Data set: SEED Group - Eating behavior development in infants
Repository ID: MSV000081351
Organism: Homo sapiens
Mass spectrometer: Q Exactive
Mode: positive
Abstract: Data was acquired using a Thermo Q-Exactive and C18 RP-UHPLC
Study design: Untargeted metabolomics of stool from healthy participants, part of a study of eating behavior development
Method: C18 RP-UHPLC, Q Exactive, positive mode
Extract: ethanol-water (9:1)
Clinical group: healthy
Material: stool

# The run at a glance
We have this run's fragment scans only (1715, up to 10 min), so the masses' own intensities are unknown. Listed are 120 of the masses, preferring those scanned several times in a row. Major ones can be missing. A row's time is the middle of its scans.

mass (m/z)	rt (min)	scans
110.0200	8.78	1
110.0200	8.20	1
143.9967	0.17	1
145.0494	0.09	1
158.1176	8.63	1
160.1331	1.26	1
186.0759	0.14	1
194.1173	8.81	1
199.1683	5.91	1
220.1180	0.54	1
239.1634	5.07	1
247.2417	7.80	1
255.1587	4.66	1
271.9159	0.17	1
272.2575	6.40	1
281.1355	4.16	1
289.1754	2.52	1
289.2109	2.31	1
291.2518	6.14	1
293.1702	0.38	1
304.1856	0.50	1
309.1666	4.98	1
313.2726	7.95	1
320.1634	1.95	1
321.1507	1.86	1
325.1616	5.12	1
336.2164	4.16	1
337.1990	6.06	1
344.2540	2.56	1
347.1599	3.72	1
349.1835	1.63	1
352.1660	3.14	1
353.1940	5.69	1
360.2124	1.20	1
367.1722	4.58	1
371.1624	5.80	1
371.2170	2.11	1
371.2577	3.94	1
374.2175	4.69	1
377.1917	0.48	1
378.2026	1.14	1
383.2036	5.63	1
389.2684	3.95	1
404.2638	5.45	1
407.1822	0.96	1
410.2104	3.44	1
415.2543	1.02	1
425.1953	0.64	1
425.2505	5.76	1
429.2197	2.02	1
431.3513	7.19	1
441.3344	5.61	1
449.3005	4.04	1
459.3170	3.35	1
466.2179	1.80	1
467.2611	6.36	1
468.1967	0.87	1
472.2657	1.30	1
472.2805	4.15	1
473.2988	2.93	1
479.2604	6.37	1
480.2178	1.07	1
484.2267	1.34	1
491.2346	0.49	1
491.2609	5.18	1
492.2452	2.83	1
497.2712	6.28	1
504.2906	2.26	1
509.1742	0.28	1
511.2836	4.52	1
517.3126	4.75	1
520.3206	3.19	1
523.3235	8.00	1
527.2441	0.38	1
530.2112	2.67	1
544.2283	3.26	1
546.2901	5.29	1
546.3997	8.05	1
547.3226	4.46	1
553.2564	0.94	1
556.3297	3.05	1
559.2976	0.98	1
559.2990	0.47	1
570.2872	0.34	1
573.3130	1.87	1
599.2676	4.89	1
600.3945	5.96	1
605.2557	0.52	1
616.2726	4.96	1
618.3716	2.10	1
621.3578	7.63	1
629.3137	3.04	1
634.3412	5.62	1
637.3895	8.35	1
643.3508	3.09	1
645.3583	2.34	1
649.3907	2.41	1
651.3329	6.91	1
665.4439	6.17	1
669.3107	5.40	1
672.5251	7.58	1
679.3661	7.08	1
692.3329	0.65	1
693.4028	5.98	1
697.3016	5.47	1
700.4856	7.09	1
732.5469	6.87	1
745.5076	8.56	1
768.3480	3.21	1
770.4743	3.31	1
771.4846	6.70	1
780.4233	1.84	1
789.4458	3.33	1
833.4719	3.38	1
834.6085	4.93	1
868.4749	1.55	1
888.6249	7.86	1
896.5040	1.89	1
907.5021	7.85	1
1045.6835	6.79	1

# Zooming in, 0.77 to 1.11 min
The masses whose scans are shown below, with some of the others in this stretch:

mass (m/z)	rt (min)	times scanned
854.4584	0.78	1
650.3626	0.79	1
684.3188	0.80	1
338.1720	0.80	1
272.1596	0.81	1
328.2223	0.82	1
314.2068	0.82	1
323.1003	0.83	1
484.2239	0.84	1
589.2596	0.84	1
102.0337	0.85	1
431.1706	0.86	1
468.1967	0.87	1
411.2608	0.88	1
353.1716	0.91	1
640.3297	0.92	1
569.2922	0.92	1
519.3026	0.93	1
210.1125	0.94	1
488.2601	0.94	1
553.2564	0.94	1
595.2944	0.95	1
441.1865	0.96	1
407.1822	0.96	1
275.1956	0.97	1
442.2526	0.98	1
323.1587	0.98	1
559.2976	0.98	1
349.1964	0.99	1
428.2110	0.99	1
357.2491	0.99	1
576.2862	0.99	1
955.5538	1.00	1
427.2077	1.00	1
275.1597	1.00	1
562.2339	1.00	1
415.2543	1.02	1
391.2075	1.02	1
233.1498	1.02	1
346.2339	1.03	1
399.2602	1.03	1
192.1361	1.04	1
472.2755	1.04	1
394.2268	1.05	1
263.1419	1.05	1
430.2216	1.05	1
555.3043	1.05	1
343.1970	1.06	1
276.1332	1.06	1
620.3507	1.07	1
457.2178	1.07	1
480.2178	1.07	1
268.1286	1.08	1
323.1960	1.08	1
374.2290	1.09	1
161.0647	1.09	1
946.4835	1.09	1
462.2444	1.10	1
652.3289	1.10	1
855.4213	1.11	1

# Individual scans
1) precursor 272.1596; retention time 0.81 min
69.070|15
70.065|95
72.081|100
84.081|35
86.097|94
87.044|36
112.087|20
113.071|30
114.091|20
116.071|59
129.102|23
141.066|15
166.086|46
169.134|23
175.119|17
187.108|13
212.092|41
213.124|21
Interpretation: Ion formula probably C12H22N3O4+. (p = 0.59).
Annotated peaks:
- 213.124 C10H17N2O3+ (loss of C2H5NO)
- 212.092 C10H14NO4+ (loss of C2H8N2)
- 187.108 C8H15N2O3+ (loss of C4H7NO)
- 169.134 C9H17N2O+
- 166.086 C9H12NO2+
- 141.066 C6H9N2O2+
- 129.102 C6H13N2O+
- 116.071 C5H10NO2+
- 114.091 C6H12NO+
- 113.071 C5H9N2O+
- 112.087 C5H10N3+
- 87.044 C4H7O2+
- 86.097 C5H12N+
- 84.081 C5H10N+
- 72.081 C4H10N+
- 70.065 C4H8N+
- 69.070 C5H9+
Ranked candidates for C12H21N3O4 [M+H]+:
- Gly-Val-Pro, CC(C)C(NC(=O)CN)C(=O)N1CCCC1C(=O)O: 7%
- Val-Gly-Pro, CC(C)C(N)C(=O)NCC(=O)N1CCCC1C(=O)O: 6%
- CC(C)CC(NC(N)=O)C(=O)N1CCCC1C(=O)O (in silico): 3%
- other: 84%

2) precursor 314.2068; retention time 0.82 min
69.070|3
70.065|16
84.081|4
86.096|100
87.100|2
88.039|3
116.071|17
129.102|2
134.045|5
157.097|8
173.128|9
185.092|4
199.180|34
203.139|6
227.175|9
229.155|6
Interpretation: Composition C15H28N3O4+; not identified further. Another ion of the same compound would help confirm this. (p = 0.93).
Annotated peaks:
- 229.155 C11H21N2O3+ (loss of C4H7NO)
- 227.175 C12H23N2O2+ (loss of C3H5NO2)
- 203.139 C9H19N2O3+
- 199.180 C11H23N2O+
- 173.128 C8H17N2O2+
- 157.097 C7H13N2O2+
- 134.045 C4H8NO4+
- 116.071 C5H10NO2+
- 86.096 C5H12N+
- 70.065 C4H8N+

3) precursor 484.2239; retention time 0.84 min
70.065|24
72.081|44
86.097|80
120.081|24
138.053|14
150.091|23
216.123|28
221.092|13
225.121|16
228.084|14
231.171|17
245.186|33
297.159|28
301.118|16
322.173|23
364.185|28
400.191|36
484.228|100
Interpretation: Ion formula probably C20H35N3NaO9+. A better scan would help confirm this. (p = 0.58).
Annotated peaks:
- 484.228 precursor
- 322.173 C14H25N3NaO4+
- 297.159 C18H21N2O2+
- 245.186 C12H25N2O3+
- 231.171 C11H23N2O3+
- 228.084 C8H15NNaO5+
- 225.121 C9H18N2NaO3+
- 221.092 C11H13N2O3+
- 216.123 C10H18NO4+
- 150.091 C9H12NO+
- 138.053 C5H9NNaO2+
- 120.081 C8H10N+
- 86.097 C5H12N+
- 72.081 C4H10N+
- 70.065 C4H8N+

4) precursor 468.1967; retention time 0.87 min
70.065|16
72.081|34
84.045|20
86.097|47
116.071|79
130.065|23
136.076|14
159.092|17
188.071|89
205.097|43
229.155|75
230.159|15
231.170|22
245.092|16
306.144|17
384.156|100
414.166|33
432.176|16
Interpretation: Likely formula C21H29N3O9 ([M+H]+, ion C21H30N3O9+). (p = 0.97). Likely class: Carboxylic acids and derivatives.
Annotated peaks:
- 432.176 C21H26N3O7+ (loss of 2 H2O)
- 414.166 C21H24N3O6+ (loss of 3 H2O)
- 384.156 C20H22N3O5+
- 306.144 C15H20N3O4+
- 245.092 C13H13N2O3+
- 231.170 C11H23N2O3+
- 229.155 C11H21N2O3+
- 205.097 C11H13N2O2+
- 188.071 C11H10NO2+
- 159.092 C10H11N2+
- 136.076 C8H10NO+
- 130.065 C9H8N+
- 116.071 C5H10NO2+
- 86.097 C5H12N+
- 84.045 C4H6NO+
- 72.081 C4H10N+
- 70.065 C4H8N+
Ranked candidates for C21H29N3O9 [M+H]+:
- CC(O)C(NCC(=O)C(O)C(O)C(O)CO)C(=O)NC(Cc1c[nH]c2ccccc12)C(=O)O (in silico): 15%
- other: 85%

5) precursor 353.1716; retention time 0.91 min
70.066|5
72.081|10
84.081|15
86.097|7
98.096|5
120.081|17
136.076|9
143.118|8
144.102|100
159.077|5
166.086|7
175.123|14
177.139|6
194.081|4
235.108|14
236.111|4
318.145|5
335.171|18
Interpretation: Likely formula C17H24N2O6 ([M+H]+, ion C17H25N2O6+). (p = 0.94).
Annotated peaks:
- 235.108 C12H15N2O3+
- 194.081 C10H12NO3+
- 177.139 C11H17N2+
- 175.123 C11H15N2+
- 166.086 C9H12NO2+
- 159.077 C6H11N2O3+
- 144.102 C7H14NO2+
- 143.118 C7H15N2O+
- 136.076 C8H10NO+
- 120.081 C8H10N+
- 98.096 C6H12N+
- 86.097 C5H12N+
- 84.081 C5H10N+
- 72.081 C4H10N+
- 70.066 C4H8N+

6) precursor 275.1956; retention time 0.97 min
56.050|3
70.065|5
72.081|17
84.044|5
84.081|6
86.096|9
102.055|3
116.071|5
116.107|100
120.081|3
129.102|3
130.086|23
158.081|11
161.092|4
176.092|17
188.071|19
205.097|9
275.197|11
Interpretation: Likely formula C13H26N2O4 ([M+H]+, ion C13H27N2O4+). (p = 0.93). Likely class: Carboxylic acids and derivatives.
Annotated peaks:
- 275.197 precursor
- 176.092 C7H14NO4+ (loss of C6H13N)
- 158.081 C7H12NO3+
- 130.086 C6H12NO2+
- 116.107 C6H14NO+
- 116.071 C5H10NO2+
- 86.096 C5H12N+
- 84.081 C5H10N+
- 84.044 C4H6NO+
- 72.081 C4H10N+
- 70.065 C4H8N+

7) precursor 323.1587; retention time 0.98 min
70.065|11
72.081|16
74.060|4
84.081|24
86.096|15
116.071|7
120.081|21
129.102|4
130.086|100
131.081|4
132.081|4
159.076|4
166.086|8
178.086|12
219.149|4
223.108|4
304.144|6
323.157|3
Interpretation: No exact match. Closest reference: H-Leu-Phe-OH, CC(C)CC(N)C(=O)NC(Cc1ccccc1)C(=O)O ([M+H]+ 279.1703), shifted by +43.9898 (+CO2). Likely C16H22N2O5, observed as [M+H]+. Treat the relationship as a lead only.
Annotated peaks:
- 323.157 precursor
- 166.086 C9H12NO2+
- 132.081 C9H10N+
- 130.086 C6H12NO2+
- 129.102 C6H13N2O+
- 120.081 C8H10N+
- 116.071 C5H10NO2+
- 86.096 C5H12N+
- 84.081 C5H10N+
- 72.081 C4H10N+
- 70.065 C4H8N+

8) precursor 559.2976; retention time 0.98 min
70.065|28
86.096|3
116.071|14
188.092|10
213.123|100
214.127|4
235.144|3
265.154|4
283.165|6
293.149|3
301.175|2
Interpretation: Small ions: 116.071 C5H10NO2+, 70.065 C4H8N+. Possible markers: 70.065 (proline immonium). Ranked ion formulas (unconfirmed): C25H43N4O10+, score 0.09. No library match.

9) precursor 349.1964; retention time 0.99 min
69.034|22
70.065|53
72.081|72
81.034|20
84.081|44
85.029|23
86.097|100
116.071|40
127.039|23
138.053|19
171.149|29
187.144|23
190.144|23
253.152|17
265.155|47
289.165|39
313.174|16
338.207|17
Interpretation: Ion formula probably C15H29N2O7+. Another ion of the same compound would help confirm this. (p = 0.64).
Annotated peaks:
- 313.174 C15H25N2O5+ (loss of 2 H2O)
- 289.165 C14H25O6+ (loss of CH4N2O)
- 265.155 C14H21N2O3+
- 190.144 C9H20NO3+
- 187.144 C9H19N2O2+
- 171.149 C9H19N2O+
- 127.039 C6H7O3+
- 116.071 C5H10NO2+
- 86.097 C5H12N+
- 85.029 C4H5O2+
- 84.081 C5H10N+
- 81.034 C5H5O+
- 72.081 C4H10N+
- 70.065 C4H8N+
- 69.034 C4H5O+

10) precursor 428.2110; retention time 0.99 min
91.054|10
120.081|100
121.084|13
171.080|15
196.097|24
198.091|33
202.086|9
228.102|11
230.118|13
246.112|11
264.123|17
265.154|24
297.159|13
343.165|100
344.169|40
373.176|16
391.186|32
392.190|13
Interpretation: Likely formula C20H30N2O8 ([M+H]+, ion C20H31N2O8+). The selected precursor is its M+1 isotope peak. (p = 0.82)

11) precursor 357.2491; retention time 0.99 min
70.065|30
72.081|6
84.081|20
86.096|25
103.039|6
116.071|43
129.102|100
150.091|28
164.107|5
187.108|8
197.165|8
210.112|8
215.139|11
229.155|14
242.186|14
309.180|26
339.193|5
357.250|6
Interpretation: Likely formula C17H32N4O4 ([M+H]+, ion C17H33N4O4+). (p = 0.96).
Annotated peaks:
- 357.250 precursor
- 242.186 C12H24N3O2+
- 229.155 C11H21N2O3+
- 215.139 C10H19N2O3+
- 210.112 C11H16NO3+
- 197.165 C11H21N2O+
- 187.108 C8H15N2O3+
- 164.107 C10H14NO+
- 150.091 C9H12NO+
- 129.102 C6H13N2O+
- 116.071 C5H10NO2+
- 103.039 C4H7O3+
- 86.096 C5H12N+
- 84.081 C5H10N+
- 72.081 C4H10N+
- 70.065 C4H8N+

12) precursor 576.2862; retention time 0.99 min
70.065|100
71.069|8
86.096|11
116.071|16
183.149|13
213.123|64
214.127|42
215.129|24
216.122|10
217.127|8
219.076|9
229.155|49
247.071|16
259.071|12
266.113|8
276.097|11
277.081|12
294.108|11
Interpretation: Small ions: 116.071 C5H10NO2+, 86.096 C5H12N+, 70.065 C4H8N+. Possible markers: 70.065 (proline immonium). No confident formula. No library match.

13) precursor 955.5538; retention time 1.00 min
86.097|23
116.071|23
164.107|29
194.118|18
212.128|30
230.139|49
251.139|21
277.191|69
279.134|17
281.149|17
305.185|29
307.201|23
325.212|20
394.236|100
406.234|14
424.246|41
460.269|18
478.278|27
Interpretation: Small ions: 164.107 C10H14NO+, 116.071 C5H10NO2+, 86.097 C5H12N+. Possible markers: 86.097 (leucine or isoleucine immonium). No confident formula. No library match.

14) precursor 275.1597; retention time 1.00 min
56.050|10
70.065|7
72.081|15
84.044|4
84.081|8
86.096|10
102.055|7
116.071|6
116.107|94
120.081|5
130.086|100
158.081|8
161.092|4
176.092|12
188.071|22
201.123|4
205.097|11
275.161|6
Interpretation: Likely formula C12H22N2O5 ([M+H]+, ion C12H23N2O5+). (p = 0.99).
Annotated peaks:
- 275.161 precursor
- 205.097 C11H13N2O2+
- 201.123 C9H17N2O3+ (loss of C3H6O2)
- 176.092 C7H14NO4+ (loss of C5H9NO)
- 161.092 C6H13N2O3+
- 158.081 C7H12NO3+
- 130.086 C6H12NO2+
- 120.081 C8H10N+
- 116.107 C6H14NO+
- 116.071 C5H10NO2+
- 102.055 C4H8NO2+
- 86.096 C5H12N+
- 84.081 C5H10N+
- 72.081 C4H10N+
- 70.065 C4H8N+
- 56.050 C3H6N+

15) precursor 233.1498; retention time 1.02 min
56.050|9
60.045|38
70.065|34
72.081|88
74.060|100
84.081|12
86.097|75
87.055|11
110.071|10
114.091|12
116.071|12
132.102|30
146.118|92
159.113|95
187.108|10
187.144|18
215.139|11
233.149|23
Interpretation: Likely formula C10H20N2O4 ([M+H]+, ion C10H21N2O4+). (p = 0.91).
Annotated peaks:
- 233.149 precursor
- 215.139 C10H19N2O3+ (loss of H2O)
- 187.144 C9H19N2O2+ (loss of CH2O2)
- 187.108 C8H15N2O3+ (loss of C2H6O)
- 159.113 C7H15N2O2+ (loss of C3H6O2)
- 146.118 C7H16NO2+ (loss of C3H5NO2)
- 132.102 C6H14NO2+
- 116.071 C5H10NO2+
- 114.091 C6H12NO+
- 87.055 C3H7N2O+
- 86.097 C5H12N+
- 84.081 C5H10N+
- 74.060 C3H8NO+
- 72.081 C4H10N+
- 70.065 C4H8N+
- 60.045 C2H6NO+
- 56.050 C3H6N+
Ranked candidates for C10H20N2O4 [M+H]+:
- Threonylleucine, CC(C)CC(NC(=O)C(N)C(C)O)C(=O)O: 7%
- Thr-Ile, CCC(C)C(NC(=O)C(N)C(C)O)C(=O)O: 6%
- other: 87%

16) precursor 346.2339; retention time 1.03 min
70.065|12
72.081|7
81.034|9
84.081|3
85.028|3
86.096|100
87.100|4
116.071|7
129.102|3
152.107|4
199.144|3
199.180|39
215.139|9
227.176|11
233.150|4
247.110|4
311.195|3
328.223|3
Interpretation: Tentatively Leu-Leu-Thr, CC(C)CC(N)C(=O)NC(CC(C)C)C(=O)NC(C(=O)O)C(C)O or a related isomer (C16H31N3O5, [M+H]+). (p = 0.50).
Annotated peaks:
- 233.150 C10H21N2O4+
- 227.176 C12H23N2O2+
- 215.139 C10H19N2O3+
- 199.180 C11H23N2O+
- 116.071 C5H10NO2+
- 86.096 C5H12N+
- 81.034 C5H5O+
- 72.081 C4H10N+
- 70.065 C4H8N+

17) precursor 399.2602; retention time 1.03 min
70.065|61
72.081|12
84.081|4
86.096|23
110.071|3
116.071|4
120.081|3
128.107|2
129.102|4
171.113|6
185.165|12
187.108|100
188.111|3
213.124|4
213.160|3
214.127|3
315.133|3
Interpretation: Likely formula C19H34N4O5 ([M+H]+, ion C19H35N4O5+). (p = 0.97). Likely class: Polypeptides.
Annotated peaks:
- 187.108 C8H15N2O3+
- 185.165 C10H21N2O+
- 171.113 C8H15N2O2+
- 116.071 C5H10NO2+
- 86.096 C5H12N+
- 84.081 C5H10N+
- 72.081 C4H10N+
- 70.065 C4H8N+
Ranked candidates for C19H34N4O5 [M+H]+:
- CC(C)CC(N)C(=O)NC(C(=O)N1CCCC1C(=O)NC(C)C(=O)O)C(C)C (in silico): 6%
- CCC(C)C(N)C(=O)NC(C(=O)N1CCCC1C(=O)NC(C)C(=O)O)C(C)C (in silico): 4%
- CCC(C)C(NC(=O)C(N)C(C)C)C(=O)N1CCCC1C(=O)NC(C)C(=O)O (in silico): 4%
- other: 86%

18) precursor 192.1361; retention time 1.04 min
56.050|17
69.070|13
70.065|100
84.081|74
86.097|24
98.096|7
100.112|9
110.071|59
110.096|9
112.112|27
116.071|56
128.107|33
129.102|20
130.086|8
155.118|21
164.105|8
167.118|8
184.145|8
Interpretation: Ion formula probably C10H19NNaO+. Another ion of the same compound would help confirm this. (p = 0.65).
Annotated peaks:
- 164.105 C8H15NNaO+ (loss of C2H4)
- 128.107 C7H14NO+ (loss of C3H5Na)
- 112.112 C7H14N+ (loss of C3H5NaO)
- 110.096 C7H12N+ (loss of C3H7NaO)
- 100.112 C6H14N+ (loss of C4H5NaO)
- 98.096 C6H12N+ (loss of C4H7NaO)
- 86.097 C5H12N+
- 84.081 C5H10N+
- 70.065 C4H8N+
- 69.070 C5H9+
- 56.050 C3H6N+

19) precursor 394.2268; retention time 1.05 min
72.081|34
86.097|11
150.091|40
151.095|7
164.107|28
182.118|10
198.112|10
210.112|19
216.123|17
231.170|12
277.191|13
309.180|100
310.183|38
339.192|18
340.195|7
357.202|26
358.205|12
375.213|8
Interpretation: Small ions: 164.107 C10H14NO+, 150.091 C9H12NO+, 86.097 C5H12N+, 72.081 C4H10N+. No confident formula. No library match.

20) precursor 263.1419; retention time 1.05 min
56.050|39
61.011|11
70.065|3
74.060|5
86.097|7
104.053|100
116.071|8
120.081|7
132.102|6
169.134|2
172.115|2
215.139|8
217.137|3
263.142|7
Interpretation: Composition C11H23N2O3S+; not identified further. (p = 1.00).
Annotated peaks:
- 263.142 precursor
- 215.139 C10H19N2O3+ (loss of CH4S)
- 132.102 C6H14NO2+
- 120.081 C8H10N+
- 116.071 C5H10NO2+
- 104.053 C4H10NS+
- 86.097 C5H12N+
- 74.060 C3H8NO+
- 61.011 C2H5S+
- 56.050 C3H6N+

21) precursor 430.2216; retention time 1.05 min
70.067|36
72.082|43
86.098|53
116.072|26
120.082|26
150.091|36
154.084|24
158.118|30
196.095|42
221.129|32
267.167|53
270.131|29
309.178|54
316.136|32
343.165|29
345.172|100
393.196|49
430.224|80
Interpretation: Small ions: 158.118 C8H16NO2+, 150.091 C9H12NO+. No confident formula. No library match.

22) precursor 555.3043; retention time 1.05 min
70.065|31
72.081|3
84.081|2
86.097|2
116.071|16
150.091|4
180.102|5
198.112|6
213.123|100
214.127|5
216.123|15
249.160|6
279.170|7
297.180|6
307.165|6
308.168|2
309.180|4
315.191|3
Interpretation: Ion formula probably C26H43N4O9+. (p = 0.69).
Annotated peaks:
- 309.180 C16H25N2O4+
- 307.165 C16H23N2O4+
- 297.180 C15H25N2O4+
- 279.170 C15H23N2O3+
- 249.160 C14H21N2O2+
- 216.123 C10H18NO4+
- 213.123 C10H17N2O3+
- 198.112 C10H16NO3+
- 180.102 C10H14NO2+
- 116.071 C5H10NO2+
- 70.065 C4H8N+

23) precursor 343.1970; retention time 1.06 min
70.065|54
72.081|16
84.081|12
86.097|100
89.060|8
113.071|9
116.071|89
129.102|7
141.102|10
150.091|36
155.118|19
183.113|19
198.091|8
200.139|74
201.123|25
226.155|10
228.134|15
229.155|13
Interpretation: Likely formula C15H26N4O5 ([M+H]+, ion C15H27N4O5+). (p = 0.95).
Annotated peaks:
- 229.155 C11H21N2O3+
- 228.134 C10H18N3O3+
- 226.155 C11H20N3O2+
- 201.123 C9H17N2O3+
- 200.139 C9H18N3O2+
- 198.091 C13H12NO+
- 183.113 C9H15N2O2+
- 155.118 C8H15N2O+
- 150.091 C9H12NO+
- 141.102 C7H13N2O+
- 129.102 C6H13N2O+
- 116.071 C5H10NO2+
- 113.071 C5H9N2O+
- 89.060 C4H9O2+
- 86.097 C5H12N+
- 84.081 C5H10N+
- 72.081 C4H10N+
- 70.065 C4H8N+
Ranked candidates for C15H26N4O5 [M+H]+:
- Asn-Ile-Pro, CCC(C)C(NC(=O)C(N)CC(N)=O)C(=O)N1CCCC1C(=O)O: 11%
- Asn-Leu-Pro, CC(C)CC(NC(=O)C(N)CC(N)=O)C(=O)N1CCCC1C(=O)O: 6%
- other: 83%

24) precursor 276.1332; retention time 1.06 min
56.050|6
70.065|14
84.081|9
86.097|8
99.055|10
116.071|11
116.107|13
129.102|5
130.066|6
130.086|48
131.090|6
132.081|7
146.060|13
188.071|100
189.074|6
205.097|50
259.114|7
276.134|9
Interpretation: Likely Alanyl-tryptophan, CC(N)C(=O)NC(Cc1c[nH]c2ccccc12)C(=O)O or a close isomer (C14H17N3O3, [M+H]+). (p = 0.72). Likely class: Carboxylic acids and derivatives.
Annotated peaks:
- 276.134 precursor
- 205.097 C11H13N2O2+ (loss of C3H5NO)
- 188.071 C11H10NO2+ (loss of C3H8N2O)
- 146.060 C9H8NO+
- 132.081 C9H10N+
- 130.086 C6H12NO2+
- 130.066 C9H8N+
- 129.102 C6H13N2O+
- 116.107 C6H14NO+
- 116.071 C5H10NO2+
- 99.055 C4H7N2O+
- 86.097 C5H12N+
- 84.081 C5H10N+
- 70.065 C4H8N+
- 56.050 C3H6N+

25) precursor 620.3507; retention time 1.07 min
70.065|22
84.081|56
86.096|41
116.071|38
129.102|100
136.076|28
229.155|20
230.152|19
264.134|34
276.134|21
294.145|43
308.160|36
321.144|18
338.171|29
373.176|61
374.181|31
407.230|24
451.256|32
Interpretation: Small ions: 136.076 C8H10NO+, 129.102 C6H13N2O+, 116.071 C5H10NO2+, 86.096 C5H12N+, 84.081 C5H10N+, 70.065 C4H8N+. Possible markers: 136.076 (tyrosine immonium), 86.096 (leucine or isoleucine immonium), 84.081 (lysine or pipecolate immonium). No confident formula. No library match.

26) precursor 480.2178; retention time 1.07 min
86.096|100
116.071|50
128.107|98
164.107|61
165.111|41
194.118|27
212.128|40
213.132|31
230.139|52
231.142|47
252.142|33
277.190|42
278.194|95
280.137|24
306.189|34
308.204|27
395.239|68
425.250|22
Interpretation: Likely formula C19H33N3O11 ([M+H]+, ion C19H34N3O11+). A better scan would help confirm this. (p = 0.72).
Annotated peaks:
- 277.190 C16H25N2O2+
- 230.139 C11H20NO4+
- 212.128 C11H18NO3+
- 194.118 C11H16NO2+
- 164.107 C10H14NO+
- 128.107 C7H14NO+
- 116.071 C5H10NO2+
- 86.096 C5H12N+

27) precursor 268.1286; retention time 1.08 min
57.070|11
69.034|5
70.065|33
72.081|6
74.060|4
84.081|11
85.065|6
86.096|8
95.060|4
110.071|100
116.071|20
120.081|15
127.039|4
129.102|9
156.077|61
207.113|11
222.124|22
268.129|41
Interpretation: Likely formula C12H17N3O4 ([M+H]+, ion C12H18N3O4+). (p = 0.97).
Annotated peaks:
- 268.129 precursor
- 222.124 C11H16N3O2+ (loss of CH2O2)
- 207.113 C11H15N2O2+ (loss of CH3NO2)
- 156.077 C6H10N3O2+
- 129.102 C6H13N2O+
- 120.081 C8H10N+
- 116.071 C5H10NO2+
- 110.071 C5H8N3+
- 95.060 C5H7N2+
- 86.096 C5H12N+
- 85.065 C5H9O+
- 84.081 C5H10N+
- 74.060 C3H8NO+
- 72.081 C4H10N+
- 70.065 C4H8N+
- 69.034 C4H5O+
- 57.070 C4H9+

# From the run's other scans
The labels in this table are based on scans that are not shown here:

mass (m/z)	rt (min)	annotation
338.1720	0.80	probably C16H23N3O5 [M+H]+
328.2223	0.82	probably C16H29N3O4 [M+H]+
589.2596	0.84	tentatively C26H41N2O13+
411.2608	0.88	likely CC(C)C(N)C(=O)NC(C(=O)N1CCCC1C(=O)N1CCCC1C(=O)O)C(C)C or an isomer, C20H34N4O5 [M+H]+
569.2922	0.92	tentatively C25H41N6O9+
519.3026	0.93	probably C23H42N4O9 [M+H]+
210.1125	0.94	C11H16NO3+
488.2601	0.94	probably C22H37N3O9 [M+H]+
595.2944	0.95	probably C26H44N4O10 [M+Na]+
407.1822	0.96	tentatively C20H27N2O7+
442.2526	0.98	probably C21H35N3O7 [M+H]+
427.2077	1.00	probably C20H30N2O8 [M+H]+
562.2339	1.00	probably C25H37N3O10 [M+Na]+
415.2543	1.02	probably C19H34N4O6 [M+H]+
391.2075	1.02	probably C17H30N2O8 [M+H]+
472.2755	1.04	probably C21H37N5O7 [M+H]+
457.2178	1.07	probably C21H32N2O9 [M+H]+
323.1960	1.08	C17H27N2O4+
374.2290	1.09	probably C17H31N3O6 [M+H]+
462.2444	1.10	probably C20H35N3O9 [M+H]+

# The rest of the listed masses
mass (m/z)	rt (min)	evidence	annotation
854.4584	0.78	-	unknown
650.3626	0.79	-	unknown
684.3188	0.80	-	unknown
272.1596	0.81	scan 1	tentatively C12H22N3O4+
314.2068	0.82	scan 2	probably C15H28N3O4+
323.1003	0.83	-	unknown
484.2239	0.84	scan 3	tentatively C20H35N3NaO9+
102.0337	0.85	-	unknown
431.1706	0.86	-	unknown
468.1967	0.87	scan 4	probably C21H29N3O9 [M+H]+
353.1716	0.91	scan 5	probably C17H24N2O6 [M+H]+
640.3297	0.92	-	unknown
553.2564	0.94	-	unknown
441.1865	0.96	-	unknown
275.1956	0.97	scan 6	probably C13H26N2O4 [M+H]+
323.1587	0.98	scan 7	probably C16H22N2O5 [M+H]+
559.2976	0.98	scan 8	unknown
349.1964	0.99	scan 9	tentatively C15H29N2O7+
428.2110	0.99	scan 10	perhaps an isotope peak of C20H31N2O8+
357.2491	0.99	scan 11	probably C17H32N4O4 [M+H]+
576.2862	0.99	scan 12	unknown
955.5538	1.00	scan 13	unknown
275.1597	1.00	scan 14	probably C12H22N2O5 [M+H]+
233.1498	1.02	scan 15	probably C10H20N2O4 [M+H]+
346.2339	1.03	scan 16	tentatively Leu-Leu-Thr or an isomer, C16H31N3O5 [M+H]+
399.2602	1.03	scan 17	probably C19H34N4O5 [M+H]+
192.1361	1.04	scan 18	tentatively C10H19NNaO+
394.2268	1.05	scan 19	unknown
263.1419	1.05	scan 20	C11H23N2O3S+
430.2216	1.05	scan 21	unknown
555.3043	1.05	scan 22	tentatively C26H43N4O9+
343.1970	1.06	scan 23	probably C15H26N4O5 [M+H]+
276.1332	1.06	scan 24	likely Alanyl-tryptophan or an isomer, C14H17N3O3 [M+H]+
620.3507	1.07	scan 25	unknown
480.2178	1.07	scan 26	probably C19H33N3O11 [M+H]+
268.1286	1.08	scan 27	probably C12H17N3O4 [M+H]+
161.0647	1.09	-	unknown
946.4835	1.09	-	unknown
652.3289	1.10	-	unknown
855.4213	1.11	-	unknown